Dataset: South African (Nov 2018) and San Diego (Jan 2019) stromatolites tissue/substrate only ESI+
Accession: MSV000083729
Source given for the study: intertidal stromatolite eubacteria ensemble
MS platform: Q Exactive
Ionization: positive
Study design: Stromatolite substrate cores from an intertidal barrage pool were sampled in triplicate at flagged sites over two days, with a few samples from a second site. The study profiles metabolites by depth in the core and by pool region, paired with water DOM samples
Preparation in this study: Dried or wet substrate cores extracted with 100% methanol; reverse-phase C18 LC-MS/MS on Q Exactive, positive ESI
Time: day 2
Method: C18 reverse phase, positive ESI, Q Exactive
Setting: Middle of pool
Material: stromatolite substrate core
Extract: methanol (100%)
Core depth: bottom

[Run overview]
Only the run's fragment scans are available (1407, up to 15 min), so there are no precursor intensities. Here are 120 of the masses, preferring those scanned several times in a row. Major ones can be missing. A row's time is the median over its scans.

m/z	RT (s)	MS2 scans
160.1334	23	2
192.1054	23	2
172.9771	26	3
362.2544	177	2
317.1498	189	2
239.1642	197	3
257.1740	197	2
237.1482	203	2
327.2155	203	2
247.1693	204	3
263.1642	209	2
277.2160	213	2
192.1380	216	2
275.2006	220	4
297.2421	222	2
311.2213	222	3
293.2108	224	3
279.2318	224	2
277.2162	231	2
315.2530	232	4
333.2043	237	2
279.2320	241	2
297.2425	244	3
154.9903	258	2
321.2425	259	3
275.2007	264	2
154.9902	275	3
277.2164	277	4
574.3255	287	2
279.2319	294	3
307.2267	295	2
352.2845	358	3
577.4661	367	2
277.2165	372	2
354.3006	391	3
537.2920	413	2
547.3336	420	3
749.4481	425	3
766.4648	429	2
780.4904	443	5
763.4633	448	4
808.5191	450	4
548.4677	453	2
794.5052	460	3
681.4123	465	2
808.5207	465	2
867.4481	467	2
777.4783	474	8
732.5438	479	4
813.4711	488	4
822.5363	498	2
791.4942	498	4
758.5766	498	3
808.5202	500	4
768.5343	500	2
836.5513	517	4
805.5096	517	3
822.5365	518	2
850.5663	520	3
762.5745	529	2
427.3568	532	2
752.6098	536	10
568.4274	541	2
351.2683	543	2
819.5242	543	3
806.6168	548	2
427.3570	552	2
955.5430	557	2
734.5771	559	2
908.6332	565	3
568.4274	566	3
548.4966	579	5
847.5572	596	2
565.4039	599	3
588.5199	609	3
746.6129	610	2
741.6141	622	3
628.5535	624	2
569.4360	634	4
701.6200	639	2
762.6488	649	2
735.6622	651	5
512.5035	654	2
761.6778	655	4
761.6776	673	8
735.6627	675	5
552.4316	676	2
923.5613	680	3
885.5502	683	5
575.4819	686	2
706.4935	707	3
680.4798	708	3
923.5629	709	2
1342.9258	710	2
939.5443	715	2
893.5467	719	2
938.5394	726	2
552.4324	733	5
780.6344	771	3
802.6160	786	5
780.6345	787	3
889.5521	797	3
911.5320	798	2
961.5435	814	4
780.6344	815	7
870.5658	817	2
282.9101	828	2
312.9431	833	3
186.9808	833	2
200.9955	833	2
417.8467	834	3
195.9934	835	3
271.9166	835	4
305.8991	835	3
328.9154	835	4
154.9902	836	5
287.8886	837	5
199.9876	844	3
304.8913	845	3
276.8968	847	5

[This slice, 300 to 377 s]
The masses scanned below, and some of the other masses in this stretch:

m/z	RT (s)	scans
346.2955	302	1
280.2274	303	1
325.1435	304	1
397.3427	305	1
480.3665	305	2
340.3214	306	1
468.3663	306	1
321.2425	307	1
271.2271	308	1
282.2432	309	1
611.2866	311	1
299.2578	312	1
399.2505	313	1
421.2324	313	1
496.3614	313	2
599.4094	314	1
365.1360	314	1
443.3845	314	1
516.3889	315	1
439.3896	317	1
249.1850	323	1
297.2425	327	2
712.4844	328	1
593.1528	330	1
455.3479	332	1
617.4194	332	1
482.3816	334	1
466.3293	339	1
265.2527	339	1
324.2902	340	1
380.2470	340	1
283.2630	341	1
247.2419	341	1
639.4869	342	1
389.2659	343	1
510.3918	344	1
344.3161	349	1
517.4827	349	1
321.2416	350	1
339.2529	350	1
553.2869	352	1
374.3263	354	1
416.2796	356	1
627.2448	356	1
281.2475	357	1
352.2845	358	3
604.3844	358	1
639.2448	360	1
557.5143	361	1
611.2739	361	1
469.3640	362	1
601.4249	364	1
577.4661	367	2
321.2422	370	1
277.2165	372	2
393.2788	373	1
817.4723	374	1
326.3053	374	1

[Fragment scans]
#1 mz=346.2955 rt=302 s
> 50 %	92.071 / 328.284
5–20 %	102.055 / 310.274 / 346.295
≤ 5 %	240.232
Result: Fragment formulas: 328.284 C19H38NO3+, 310.274 C19H36NO2+, 102.055 C4H8NO2+, 92.071 C3H10NO2+. Ion C19H40NO4+, likely [M+H]+ of C19H39NO4; structure open.
Structure candidates for C19H39NO4 [M+H]+, most likely first:
- 0.14 CCCCCCCCCCCCCCC(O)C(=O)NC(CO)CO (in silico)
- 0.86 other

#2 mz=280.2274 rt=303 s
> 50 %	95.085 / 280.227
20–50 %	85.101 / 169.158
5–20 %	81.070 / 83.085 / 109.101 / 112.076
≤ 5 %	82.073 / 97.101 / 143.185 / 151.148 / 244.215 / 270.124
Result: Assigned ions: 169.158 C11H21O+, 112.076 C6H10NO+, 109.101 C8H13+, 95.085 C7H11+, 85.101 C6H13+, 81.070 C6H9+. Composition C17H30NO2+; not identified further.

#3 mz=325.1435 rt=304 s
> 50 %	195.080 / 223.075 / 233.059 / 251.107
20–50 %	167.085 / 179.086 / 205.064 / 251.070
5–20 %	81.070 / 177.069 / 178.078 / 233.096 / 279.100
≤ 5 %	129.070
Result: Composition C20H21O4+; not identified further.

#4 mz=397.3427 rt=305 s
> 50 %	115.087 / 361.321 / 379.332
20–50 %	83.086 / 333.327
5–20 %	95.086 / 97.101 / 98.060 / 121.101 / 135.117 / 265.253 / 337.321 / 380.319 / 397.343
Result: Ion C23H45N2O3+, likely [M+H]+ of C23H44N2O3; structure open.

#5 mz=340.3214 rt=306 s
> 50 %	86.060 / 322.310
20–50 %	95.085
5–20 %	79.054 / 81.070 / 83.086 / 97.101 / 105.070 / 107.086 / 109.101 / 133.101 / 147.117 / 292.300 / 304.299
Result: Ion C21H42NO2+, likely [M+H]+ of C21H41NO2; structure open.

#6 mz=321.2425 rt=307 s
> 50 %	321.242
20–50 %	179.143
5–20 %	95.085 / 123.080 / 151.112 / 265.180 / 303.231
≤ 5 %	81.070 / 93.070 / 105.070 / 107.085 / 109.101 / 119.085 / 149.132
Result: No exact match. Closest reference: FA 18:3;O ([M+H-H2O]+ 277.2162), shifted by +44.0262 (+C2H4O). Ion formula C20H33O3+. Treat the relationship as a lead only.

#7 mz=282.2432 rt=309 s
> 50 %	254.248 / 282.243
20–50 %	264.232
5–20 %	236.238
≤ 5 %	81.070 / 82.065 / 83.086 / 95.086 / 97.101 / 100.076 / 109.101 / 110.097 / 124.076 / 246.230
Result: Composition C17H32NO2+; not identified further.

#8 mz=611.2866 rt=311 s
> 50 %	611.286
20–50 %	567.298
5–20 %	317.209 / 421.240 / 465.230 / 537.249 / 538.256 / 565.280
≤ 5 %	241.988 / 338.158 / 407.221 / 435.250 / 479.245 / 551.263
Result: Ion C35H39N4O6+, likely [M+H]+ of C35H38N4O6; structure open. Class: Tetrapyrroles and derivatives.
Structure candidates for C35H38N4O6 [M+H]+, most likely first:
- 0.06 CCC1=C(C)C2=NC1=CC1=NC(=C(CC(=O)OC)C3=NC(=CC4=NC(=C2)C(CC)=C4C)C(C)C3CCC(=O)O)C(C(=O)O)=C1C (in silico)
- 0.06 CCC1c2cc3[nH]c4c(c3C)C(=O)C(C(=O)O)c4c3nc(cc4[nH]c(cc(n2)C1C)c(C(C)=O)c4C)C(C)C3CCC(=O)OC
- 0.88 other

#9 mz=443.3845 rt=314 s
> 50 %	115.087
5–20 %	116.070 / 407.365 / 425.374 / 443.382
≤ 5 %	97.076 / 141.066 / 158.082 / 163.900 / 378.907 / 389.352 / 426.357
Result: Fragments: 116.070 C5H10NO2+, 115.087 C5H11N2O+. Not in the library, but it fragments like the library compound (CCCCCCCCCCCCCCCCCC(=O)NC(CCCN)C(=O)O) offset by +44.0262 = +C2H4O. So [M+H]+ of C25H50N2O4. The scaffold is a hypothesis.

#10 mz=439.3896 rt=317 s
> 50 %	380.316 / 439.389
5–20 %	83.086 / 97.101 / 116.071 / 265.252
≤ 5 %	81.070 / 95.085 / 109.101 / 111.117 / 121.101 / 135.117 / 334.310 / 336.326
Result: Peaks explained: 380.316 C23H42NO3+, 116.071 C5H10NO2+, 83.086 C6H11+. Composition C26H51N2O3+; not identified further.

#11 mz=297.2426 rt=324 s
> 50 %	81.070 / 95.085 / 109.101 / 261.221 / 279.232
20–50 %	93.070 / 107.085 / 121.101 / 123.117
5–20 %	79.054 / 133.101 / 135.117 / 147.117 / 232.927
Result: Assigned product ions: 279.232 C18H31O2+, 81.070 C6H9+. Composition C18H33O3+; not identified further.

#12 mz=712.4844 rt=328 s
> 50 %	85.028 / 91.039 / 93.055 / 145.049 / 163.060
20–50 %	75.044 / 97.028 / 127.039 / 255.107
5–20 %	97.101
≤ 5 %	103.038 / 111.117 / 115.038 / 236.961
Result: Ion C35H70NO13+, likely [M+NH4]+ of C35H66O13; structure open.

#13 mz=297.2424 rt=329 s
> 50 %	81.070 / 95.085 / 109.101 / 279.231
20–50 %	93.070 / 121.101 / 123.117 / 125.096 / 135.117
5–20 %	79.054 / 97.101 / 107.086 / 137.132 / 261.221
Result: Fragments: 279.231 C18H31O2+, 95.085 C7H11+, 81.070 C6H9+. Composition C18H33O3+; not identified further.

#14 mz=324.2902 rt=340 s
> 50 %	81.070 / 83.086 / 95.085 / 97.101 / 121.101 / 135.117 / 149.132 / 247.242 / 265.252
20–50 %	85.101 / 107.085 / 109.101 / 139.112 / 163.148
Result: Tentative composition C20H38NO2+.

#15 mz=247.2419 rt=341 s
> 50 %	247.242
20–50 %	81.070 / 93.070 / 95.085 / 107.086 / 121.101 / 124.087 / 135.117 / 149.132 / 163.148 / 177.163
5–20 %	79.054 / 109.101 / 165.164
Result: Composition C18H31+; not identified further.

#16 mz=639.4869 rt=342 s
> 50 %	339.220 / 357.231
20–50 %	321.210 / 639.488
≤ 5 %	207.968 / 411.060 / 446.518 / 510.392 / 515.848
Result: Formula candidates: C34H73O6P2+, score 0.34.

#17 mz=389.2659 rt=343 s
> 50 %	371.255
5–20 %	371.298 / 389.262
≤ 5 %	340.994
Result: Ion C22H38NaO4+, likely [M+Na]+ of C22H38O4; structure open. This ion alone may not settle the call.

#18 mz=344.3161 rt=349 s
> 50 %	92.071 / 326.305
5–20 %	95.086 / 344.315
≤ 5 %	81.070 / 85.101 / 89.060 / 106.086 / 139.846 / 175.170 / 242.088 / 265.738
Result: Fragment formulas: 326.305 C20H40NO2+, 92.071 C3H10NO2+. Ion C20H42NO3+, likely [M+H]+ of C20H41NO3; structure open.

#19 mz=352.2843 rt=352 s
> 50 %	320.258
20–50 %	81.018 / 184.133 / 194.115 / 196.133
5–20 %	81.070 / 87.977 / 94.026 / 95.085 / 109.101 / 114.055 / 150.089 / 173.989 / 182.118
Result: Composition C21H38NO3+; not identified further.

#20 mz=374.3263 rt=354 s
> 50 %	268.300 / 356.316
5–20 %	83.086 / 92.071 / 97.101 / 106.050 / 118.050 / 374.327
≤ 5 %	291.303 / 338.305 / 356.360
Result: Ion C21H44NO4+, likely [M+H]+ of C21H43NO4; structure open.

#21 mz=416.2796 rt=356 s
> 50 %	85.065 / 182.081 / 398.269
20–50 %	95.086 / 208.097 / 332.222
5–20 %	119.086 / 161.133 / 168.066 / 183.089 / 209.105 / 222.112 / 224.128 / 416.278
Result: Level 3: C25H37NO4 | [M+H]+ | Piericidin-A1-CD or isomer | CC=C(C)C(O)C(C)C=C(C)C=CCC(C)=CCc1[nH]c(OC)c(OC)c(=O)c1C

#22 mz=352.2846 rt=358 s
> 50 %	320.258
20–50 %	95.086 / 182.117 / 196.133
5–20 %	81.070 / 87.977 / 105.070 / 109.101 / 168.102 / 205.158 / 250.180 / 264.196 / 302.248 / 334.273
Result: Fragments: 320.258 C20H34NO2+, 196.133 C11H18NO2+, 95.086 C7H11+. Ion C21H38NO3+, likely [M+H]+ of C21H37NO3; structure open.

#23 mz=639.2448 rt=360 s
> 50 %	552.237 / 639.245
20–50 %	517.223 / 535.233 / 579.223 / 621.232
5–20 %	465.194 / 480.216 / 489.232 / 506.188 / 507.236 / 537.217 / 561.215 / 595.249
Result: Ion C35H35N4O8+, likely [M+H]+ of C35H34N4O8; structure open. Class: Tetrapyrroles and derivatives.

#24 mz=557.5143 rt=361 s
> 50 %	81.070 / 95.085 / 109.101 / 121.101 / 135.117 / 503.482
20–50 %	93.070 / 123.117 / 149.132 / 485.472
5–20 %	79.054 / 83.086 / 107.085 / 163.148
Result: Fragments: 135.117 C10H15+, 121.101 C9H13+, 95.085 C7H11+, 81.070 C6H9+. Ion C34H69O5+, likely [M+H]+ of C34H68O5; structure open.
Structure candidates for C34H68O5 [M+H]+, most likely first:
- 0.29 2-[2,2,3,3-tetrakis(2-hydroxyethyl)cyclotetracosyl]ethanol, OCCC1CCCCCCCCCCCCCCCCCCCCCC(CCO)(CCO)C1(CCO)CCO
- 0.07 cyclotetratriacontane-1,1,2,2,3-pentol, OC1CCCCCCCCCCCCCCCCCCCCCCCCCCCCCCCC(O)(O)C1(O)O
- 0.06 [2,2,3,3-tetrakis(hydroxymethyl)cyclononacosyl]methanol, OCC1CCCCCCCCCCCCCCCCCCCCCCCCCCC(CO)(CO)C1(CO)CO
- 0.58 other

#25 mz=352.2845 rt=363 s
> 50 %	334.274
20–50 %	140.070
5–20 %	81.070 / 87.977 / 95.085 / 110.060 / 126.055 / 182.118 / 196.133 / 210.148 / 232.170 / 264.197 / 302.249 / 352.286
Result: Fragment formulas: 334.274 C21H36NO2+, 264.197 C16H26NO2+, 196.133 C11H18NO2+, 140.070 C7H10NO2+. Ion C21H38NO3+, likely [M+H]+ of C21H37NO3; structure open.
Structure candidates for C21H37NO3 [M+H]+, most likely first:
- 0.13 CC(C)CCC(C)CCCCCCCCC(O)=C1C(=O)CN(C)C1=O
- 0.05 CCC(C)C(O)=C1C(=N)C(CCC(C)C)C(C(O)CCC(C)C)C1=O
- 0.04 melophlin Q, CC(C)CCCCCCCCCCCC(O)=C1C(=O)C(C)N(C)C1=O
- 0.78 other

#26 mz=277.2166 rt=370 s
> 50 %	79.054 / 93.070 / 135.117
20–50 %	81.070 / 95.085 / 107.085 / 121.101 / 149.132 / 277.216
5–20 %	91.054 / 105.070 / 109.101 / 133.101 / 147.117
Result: Composition C18H29O2+; not identified further.

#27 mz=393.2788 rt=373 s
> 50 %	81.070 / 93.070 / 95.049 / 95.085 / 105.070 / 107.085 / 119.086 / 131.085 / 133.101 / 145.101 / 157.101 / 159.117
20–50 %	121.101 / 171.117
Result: Fragments: 145.101 C11H13+, 119.086 C9H11+, 93.070 C7H9+. Ion C27H37O2+, likely [M+H]+ of C27H36O2; structure open.
Structure candidates for C27H36O2 [M+H]+, most likely first:
- 0.37 3-hydroxy-10'-apo-alpha-carotenal, CC(C=CC=O)=CC=CC=C(C)C=CC=C(C)C=CC1C(C)=CC(O)CC1(C)C
- 0.63 other

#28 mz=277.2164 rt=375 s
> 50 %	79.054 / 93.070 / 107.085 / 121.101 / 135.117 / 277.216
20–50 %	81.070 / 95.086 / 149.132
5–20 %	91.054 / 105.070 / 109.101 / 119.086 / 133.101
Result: Composition C18H29O2+; not identified further.

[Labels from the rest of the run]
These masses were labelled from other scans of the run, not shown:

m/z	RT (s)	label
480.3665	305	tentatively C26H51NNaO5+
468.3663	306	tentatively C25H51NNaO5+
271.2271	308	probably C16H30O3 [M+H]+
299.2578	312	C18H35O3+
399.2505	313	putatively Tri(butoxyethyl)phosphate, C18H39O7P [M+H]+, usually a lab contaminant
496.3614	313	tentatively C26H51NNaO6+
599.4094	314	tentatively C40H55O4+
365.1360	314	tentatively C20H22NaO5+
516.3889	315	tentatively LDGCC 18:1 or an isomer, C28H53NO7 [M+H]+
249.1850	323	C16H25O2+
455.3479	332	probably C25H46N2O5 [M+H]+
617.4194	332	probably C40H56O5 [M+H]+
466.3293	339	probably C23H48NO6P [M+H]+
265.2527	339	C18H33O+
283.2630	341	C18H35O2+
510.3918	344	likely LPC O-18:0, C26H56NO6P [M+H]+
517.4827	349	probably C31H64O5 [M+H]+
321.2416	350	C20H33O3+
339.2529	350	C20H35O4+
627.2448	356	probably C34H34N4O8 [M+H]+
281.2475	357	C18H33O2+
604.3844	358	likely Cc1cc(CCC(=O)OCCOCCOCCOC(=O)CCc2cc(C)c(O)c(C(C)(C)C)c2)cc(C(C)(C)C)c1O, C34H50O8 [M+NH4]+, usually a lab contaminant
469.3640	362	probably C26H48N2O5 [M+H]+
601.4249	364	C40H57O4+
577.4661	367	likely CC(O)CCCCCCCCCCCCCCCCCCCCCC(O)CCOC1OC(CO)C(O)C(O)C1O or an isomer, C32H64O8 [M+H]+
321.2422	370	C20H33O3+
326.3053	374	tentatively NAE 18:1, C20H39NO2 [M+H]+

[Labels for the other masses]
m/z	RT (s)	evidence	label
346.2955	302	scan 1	probably C19H39NO4 [M+H]+
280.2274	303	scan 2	C17H30NO2+
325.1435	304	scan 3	C20H21O4+
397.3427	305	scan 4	probably C23H44N2O3 [M+H]+
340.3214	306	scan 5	probably C21H41NO2 [M+H]+
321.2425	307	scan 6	C20H33O3+
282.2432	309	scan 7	C17H32NO2+
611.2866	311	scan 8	probably C35H38N4O6 [M+H]+
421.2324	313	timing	probably [M+Na]+ of the molecule that gives 399.2505 (putatively Tri(butoxyethyl)phosphate), usually a lab contaminant
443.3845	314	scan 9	probably C25H50N2O4 [M+H]+
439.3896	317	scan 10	C26H51N2O3+
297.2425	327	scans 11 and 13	C18H33O3+
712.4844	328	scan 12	probably C35H66O13 [M+NH4]+
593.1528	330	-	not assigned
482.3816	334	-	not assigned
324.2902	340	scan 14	tentatively C20H38NO2+
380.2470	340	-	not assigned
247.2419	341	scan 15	C18H31+
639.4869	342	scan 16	not assigned
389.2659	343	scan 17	probably C22H38O4 [M+Na]+
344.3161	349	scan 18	probably C20H41NO3 [M+H]+
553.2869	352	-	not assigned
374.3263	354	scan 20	probably C21H43NO4 [M+H]+
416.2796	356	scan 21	tentatively Piericidin-A1-CD or an isomer, C25H37NO4 [M+H]+
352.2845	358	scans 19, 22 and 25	probably C21H37NO3 [M+H]+
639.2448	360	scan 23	probably C35H34N4O8 [M+H]+
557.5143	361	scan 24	probably C34H68O5 [M+H]+
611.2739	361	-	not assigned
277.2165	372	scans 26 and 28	C18H29O2+
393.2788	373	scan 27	probably C27H36O2 [M+H]+
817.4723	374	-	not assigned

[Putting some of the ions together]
- At 313 s, 2 masses probably come from one molecule, putatively Tri(butoxyethyl)phosphate (C18H39O7P), usually a lab contaminant: 399.2505 [M+H]+ and 421.2324 [M+Na]+.